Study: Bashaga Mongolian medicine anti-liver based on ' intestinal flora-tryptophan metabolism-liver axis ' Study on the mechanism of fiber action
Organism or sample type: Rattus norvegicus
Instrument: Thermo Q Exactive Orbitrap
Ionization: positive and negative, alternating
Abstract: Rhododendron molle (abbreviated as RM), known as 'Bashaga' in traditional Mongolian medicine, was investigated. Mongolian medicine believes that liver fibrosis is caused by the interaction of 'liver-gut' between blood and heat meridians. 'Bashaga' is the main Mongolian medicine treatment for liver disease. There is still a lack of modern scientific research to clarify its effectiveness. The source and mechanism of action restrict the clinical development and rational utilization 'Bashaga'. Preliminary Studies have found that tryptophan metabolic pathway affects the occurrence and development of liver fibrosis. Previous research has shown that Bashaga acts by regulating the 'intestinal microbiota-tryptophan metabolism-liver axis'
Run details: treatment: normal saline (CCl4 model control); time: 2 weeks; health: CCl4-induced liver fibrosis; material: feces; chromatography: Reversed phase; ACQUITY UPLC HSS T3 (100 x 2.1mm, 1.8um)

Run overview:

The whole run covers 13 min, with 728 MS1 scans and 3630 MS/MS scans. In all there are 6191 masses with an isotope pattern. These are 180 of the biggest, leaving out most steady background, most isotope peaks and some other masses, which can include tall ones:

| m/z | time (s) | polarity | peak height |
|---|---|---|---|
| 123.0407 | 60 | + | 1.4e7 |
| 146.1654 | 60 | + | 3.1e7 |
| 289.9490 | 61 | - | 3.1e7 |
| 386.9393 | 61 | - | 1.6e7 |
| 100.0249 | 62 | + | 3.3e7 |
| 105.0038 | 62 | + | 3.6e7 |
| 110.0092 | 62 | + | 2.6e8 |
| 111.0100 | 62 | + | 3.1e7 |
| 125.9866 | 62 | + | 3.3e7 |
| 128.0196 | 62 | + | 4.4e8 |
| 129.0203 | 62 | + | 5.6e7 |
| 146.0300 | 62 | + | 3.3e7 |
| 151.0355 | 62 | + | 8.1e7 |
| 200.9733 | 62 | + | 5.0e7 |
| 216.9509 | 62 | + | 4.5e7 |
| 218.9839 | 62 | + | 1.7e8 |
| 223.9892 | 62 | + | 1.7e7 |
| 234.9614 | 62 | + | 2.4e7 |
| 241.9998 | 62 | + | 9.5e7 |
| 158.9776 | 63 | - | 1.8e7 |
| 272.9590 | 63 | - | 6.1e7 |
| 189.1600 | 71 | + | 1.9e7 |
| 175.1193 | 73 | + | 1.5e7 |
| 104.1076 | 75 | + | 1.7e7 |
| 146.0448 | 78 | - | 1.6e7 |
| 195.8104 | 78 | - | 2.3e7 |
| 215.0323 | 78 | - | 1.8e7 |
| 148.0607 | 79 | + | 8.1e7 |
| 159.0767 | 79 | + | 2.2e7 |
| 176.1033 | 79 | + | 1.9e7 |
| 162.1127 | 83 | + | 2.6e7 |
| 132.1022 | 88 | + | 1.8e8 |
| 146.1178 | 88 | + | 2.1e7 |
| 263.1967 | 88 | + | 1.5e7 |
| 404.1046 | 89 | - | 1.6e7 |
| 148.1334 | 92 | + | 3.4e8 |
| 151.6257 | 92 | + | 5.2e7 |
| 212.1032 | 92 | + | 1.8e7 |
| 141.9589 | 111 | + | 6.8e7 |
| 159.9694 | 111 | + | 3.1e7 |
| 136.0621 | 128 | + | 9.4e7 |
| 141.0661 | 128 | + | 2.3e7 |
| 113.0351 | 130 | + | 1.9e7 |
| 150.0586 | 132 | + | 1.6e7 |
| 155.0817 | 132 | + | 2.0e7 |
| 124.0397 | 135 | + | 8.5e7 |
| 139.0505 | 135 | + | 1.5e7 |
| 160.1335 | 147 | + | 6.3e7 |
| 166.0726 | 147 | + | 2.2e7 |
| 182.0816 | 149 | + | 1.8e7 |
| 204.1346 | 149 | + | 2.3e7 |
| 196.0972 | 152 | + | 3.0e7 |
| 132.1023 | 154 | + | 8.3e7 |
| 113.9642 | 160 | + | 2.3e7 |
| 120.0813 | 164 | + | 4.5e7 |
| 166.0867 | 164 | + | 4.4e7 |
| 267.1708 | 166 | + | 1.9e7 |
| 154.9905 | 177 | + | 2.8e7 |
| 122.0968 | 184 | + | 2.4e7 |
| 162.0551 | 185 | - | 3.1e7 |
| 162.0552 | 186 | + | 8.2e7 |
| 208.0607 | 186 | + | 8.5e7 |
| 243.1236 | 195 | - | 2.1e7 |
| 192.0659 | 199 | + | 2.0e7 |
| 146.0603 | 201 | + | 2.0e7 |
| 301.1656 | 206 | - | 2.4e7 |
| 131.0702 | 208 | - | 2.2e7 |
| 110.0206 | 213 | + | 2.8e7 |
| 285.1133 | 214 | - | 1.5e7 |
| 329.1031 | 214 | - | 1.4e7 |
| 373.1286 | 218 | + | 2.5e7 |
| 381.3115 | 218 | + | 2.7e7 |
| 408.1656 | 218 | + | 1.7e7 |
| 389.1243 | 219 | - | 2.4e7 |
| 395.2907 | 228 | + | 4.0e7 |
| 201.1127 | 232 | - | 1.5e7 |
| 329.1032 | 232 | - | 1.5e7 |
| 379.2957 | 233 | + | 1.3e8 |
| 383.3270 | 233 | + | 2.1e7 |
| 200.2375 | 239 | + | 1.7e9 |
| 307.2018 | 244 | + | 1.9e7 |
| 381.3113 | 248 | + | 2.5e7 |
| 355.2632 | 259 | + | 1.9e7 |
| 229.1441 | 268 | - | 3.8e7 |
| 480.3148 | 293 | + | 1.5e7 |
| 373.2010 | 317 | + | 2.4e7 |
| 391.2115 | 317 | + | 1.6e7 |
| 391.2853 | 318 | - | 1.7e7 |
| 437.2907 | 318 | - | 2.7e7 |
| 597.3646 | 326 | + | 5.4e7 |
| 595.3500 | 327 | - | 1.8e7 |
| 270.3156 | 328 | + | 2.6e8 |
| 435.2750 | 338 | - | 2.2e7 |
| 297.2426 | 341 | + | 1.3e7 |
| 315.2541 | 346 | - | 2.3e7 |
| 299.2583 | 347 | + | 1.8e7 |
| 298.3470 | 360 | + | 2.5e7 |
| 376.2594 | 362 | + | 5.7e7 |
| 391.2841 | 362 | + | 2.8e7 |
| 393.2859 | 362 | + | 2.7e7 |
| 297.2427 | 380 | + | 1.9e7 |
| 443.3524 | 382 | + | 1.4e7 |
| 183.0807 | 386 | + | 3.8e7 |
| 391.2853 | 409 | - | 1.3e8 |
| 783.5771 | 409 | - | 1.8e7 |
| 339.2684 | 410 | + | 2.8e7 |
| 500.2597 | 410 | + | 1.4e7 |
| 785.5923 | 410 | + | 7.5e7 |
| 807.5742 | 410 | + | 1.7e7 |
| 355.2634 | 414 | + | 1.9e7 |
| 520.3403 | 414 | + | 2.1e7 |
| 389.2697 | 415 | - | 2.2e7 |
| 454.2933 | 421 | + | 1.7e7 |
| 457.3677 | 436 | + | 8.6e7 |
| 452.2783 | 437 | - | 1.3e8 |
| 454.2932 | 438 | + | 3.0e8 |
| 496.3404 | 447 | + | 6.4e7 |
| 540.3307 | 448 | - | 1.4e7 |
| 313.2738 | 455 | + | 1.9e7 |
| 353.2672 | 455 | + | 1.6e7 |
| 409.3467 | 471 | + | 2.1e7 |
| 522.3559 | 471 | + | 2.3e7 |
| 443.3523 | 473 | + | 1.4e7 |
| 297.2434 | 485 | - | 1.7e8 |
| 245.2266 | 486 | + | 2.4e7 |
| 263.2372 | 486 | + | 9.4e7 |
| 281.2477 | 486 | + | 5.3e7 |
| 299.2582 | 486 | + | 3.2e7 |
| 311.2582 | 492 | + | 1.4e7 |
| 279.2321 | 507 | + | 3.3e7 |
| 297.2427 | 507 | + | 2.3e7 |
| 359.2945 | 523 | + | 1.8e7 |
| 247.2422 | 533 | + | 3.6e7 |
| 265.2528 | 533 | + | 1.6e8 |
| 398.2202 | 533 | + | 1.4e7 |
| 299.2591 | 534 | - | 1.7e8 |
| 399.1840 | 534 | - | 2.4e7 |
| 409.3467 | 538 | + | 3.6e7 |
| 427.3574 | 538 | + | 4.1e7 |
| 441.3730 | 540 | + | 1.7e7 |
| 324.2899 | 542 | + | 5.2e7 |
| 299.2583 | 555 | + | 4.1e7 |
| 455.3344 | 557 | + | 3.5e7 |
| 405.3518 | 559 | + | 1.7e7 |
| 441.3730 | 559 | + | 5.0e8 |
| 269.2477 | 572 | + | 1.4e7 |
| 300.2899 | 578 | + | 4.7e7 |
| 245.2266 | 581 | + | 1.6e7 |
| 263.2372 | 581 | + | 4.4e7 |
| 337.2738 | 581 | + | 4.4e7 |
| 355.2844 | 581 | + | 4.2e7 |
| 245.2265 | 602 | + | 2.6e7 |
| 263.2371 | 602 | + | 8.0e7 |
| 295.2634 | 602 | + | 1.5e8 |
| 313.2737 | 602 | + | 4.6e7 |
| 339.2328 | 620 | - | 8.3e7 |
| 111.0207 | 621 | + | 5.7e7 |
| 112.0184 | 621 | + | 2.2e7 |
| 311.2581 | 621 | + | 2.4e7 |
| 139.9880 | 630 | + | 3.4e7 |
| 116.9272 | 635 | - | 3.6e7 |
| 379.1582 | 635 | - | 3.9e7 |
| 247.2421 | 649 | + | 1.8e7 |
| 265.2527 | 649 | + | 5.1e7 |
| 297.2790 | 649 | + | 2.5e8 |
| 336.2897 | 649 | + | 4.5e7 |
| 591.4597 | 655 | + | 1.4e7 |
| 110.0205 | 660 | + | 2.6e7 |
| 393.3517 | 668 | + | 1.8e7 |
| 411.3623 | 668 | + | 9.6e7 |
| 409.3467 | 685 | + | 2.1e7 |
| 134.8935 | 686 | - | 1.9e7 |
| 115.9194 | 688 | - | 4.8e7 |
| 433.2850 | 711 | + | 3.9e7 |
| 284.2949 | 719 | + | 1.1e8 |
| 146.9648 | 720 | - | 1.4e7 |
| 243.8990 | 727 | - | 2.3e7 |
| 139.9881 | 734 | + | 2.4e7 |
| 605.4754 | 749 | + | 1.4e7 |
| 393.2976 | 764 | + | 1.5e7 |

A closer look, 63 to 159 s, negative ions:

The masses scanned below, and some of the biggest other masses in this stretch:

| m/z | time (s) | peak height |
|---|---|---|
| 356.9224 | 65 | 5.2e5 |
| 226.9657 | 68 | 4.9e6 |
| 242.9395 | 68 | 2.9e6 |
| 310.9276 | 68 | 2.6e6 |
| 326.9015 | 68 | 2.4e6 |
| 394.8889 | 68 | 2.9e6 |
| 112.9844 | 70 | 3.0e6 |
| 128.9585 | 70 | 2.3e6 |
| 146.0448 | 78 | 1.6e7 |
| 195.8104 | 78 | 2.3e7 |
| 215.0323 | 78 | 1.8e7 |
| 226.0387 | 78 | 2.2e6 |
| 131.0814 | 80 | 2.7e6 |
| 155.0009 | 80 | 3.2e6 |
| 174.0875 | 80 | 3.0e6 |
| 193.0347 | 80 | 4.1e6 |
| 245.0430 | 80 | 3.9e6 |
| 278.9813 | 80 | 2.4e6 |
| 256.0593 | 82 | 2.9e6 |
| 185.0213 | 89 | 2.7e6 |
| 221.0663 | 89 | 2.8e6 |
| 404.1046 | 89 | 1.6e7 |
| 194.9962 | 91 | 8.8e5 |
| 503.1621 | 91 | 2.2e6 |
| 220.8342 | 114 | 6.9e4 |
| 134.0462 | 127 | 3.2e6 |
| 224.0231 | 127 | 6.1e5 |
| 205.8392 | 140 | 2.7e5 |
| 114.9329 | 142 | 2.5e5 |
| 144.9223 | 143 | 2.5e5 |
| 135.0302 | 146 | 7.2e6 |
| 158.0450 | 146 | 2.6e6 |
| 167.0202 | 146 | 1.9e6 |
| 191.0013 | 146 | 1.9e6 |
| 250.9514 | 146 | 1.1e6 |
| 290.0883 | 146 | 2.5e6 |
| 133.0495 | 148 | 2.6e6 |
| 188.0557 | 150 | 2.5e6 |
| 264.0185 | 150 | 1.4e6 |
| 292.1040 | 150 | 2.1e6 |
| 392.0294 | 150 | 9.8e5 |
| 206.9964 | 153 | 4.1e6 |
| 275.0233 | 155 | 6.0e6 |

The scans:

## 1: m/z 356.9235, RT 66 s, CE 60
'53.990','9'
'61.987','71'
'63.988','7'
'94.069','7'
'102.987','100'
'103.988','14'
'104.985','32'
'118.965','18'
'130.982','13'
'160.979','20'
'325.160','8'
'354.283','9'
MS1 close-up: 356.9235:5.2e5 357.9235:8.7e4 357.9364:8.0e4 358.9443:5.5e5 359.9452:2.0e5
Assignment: Likely inorganic or metal-containing ion.

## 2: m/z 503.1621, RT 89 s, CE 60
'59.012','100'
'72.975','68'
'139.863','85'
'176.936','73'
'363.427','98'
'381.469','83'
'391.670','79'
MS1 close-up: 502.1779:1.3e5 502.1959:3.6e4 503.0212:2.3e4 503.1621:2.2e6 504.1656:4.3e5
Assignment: Ion formula probably C18H31O16-. Some main peaks are unassigned, so the spectrum may be mixed.

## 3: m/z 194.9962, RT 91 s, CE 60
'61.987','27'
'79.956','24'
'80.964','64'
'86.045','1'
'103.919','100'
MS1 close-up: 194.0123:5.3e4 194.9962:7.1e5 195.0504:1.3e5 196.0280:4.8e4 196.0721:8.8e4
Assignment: Likely inorganic or metal-containing ion.

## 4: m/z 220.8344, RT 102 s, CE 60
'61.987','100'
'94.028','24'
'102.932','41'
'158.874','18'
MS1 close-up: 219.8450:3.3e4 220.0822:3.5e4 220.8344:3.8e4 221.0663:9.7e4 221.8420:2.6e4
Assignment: Likely inorganic or metal-containing ion. The spectrum may be mixed.

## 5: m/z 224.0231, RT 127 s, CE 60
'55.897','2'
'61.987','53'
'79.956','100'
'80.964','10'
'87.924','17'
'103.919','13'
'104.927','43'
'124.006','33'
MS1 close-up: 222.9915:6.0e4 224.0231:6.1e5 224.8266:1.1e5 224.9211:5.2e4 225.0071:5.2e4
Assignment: Likely inorganic or metal-containing ion.

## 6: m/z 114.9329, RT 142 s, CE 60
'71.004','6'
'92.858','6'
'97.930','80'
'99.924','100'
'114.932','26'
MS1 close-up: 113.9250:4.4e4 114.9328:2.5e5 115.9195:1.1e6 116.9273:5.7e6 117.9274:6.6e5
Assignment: Likely inorganic or metal-containing ion.

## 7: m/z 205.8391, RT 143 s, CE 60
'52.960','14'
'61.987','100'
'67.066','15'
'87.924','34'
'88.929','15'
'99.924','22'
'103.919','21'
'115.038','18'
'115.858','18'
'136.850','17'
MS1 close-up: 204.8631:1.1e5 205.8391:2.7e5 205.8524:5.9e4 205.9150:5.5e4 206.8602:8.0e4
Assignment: Likely inorganic or metal-containing ion. This scan alone may not settle the call.

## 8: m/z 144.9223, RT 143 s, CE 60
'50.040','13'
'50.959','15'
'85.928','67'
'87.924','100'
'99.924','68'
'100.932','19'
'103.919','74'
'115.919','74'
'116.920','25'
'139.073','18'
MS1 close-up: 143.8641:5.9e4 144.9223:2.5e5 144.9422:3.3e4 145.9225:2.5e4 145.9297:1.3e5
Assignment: Likely inorganic or metal-containing ion.

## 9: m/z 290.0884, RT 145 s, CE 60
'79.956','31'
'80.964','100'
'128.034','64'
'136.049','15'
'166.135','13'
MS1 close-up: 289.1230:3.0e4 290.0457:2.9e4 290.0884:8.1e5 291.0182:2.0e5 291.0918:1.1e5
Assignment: Ion formula probably C11H16NO8-. This scan alone may not settle the call. Some main peaks are unassigned, so the spectrum may be mixed.

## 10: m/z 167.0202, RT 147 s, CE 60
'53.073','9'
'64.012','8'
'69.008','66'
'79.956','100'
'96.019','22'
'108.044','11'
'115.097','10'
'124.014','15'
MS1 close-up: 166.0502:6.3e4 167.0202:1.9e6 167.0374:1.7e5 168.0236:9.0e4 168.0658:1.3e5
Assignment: Mass differences fit HNCO to 124.014. Tentatively Uric acid, O=c1[nH]c(=O)c2[nH]c(O)nc2[nH]1 (C5H4N4O3, [M-H]-). Some main peaks are unassigned, so the spectrum may be mixed.

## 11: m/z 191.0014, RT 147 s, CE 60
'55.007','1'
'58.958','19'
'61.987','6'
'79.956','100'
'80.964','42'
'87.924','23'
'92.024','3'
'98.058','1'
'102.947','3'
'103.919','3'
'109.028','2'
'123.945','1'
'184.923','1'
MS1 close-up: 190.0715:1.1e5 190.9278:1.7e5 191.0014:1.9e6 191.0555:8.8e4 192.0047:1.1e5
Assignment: Likely inorganic or metal-containing ion.

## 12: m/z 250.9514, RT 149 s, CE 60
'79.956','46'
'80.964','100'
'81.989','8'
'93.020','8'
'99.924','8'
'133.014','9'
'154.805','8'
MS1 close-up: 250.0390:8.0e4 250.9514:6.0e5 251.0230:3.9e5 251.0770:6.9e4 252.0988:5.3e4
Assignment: Likely inorganic or metal-containing ion.

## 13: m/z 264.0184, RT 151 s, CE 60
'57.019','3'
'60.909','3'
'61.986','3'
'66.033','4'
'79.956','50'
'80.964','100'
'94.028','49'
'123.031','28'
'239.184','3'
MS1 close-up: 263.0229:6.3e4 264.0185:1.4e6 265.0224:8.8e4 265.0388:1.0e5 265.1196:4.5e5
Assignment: Likely inorganic or metal-containing ion.

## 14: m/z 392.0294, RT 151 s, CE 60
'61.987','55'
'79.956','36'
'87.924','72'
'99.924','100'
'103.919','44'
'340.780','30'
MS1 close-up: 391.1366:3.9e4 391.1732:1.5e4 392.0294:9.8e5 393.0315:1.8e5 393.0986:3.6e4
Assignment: Likely inorganic or metal-containing ion.

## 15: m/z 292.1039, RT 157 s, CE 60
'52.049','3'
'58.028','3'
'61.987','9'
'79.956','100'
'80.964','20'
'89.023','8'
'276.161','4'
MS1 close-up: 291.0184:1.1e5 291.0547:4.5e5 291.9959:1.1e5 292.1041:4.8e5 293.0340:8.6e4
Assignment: Ion formula probably C11H18NO8-. Some main peaks are unassigned, so the spectrum may be mixed.

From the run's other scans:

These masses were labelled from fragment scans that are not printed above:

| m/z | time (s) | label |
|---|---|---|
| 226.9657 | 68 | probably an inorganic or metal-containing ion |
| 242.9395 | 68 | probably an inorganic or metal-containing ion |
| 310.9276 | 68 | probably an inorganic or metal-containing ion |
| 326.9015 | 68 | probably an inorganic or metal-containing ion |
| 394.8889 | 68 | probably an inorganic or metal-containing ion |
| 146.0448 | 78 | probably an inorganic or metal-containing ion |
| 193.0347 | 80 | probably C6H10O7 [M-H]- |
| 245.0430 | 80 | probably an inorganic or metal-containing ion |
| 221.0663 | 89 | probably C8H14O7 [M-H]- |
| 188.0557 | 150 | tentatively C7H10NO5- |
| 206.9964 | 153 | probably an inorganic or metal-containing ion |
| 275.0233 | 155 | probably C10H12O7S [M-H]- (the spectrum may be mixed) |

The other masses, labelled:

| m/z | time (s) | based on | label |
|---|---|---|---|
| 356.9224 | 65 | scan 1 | probably an inorganic or metal-containing ion |
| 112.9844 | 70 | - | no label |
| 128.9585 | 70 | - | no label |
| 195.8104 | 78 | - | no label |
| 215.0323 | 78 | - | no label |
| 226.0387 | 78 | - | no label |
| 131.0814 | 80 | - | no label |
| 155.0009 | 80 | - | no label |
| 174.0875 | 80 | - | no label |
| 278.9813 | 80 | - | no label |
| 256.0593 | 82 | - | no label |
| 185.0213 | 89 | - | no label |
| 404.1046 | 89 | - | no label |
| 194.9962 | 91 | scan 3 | probably an inorganic or metal-containing ion |
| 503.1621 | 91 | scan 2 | tentatively C18H31O16- (the spectrum may be mixed) |
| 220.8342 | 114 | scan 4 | probably an inorganic or metal-containing ion |
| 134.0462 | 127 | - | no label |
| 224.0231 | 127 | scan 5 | probably an inorganic or metal-containing ion |
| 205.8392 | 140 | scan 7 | probably an inorganic or metal-containing ion |
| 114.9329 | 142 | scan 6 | probably an inorganic or metal-containing ion |
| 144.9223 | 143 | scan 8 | probably an inorganic or metal-containing ion |
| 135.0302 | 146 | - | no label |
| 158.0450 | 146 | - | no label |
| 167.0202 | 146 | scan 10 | tentatively Uric acid, C5H4N4O3 [M-H]- (the spectrum may be mixed) |
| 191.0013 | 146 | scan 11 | probably an inorganic or metal-containing ion |
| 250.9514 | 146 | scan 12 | probably an inorganic or metal-containing ion |
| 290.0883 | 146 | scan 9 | tentatively C11H16NO8- (the spectrum may be mixed) |
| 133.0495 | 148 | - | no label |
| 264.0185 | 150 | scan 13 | probably an inorganic or metal-containing ion |
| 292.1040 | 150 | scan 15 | tentatively C11H18NO8- (the spectrum may be mixed) |
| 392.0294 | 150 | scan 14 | probably an inorganic or metal-containing ion |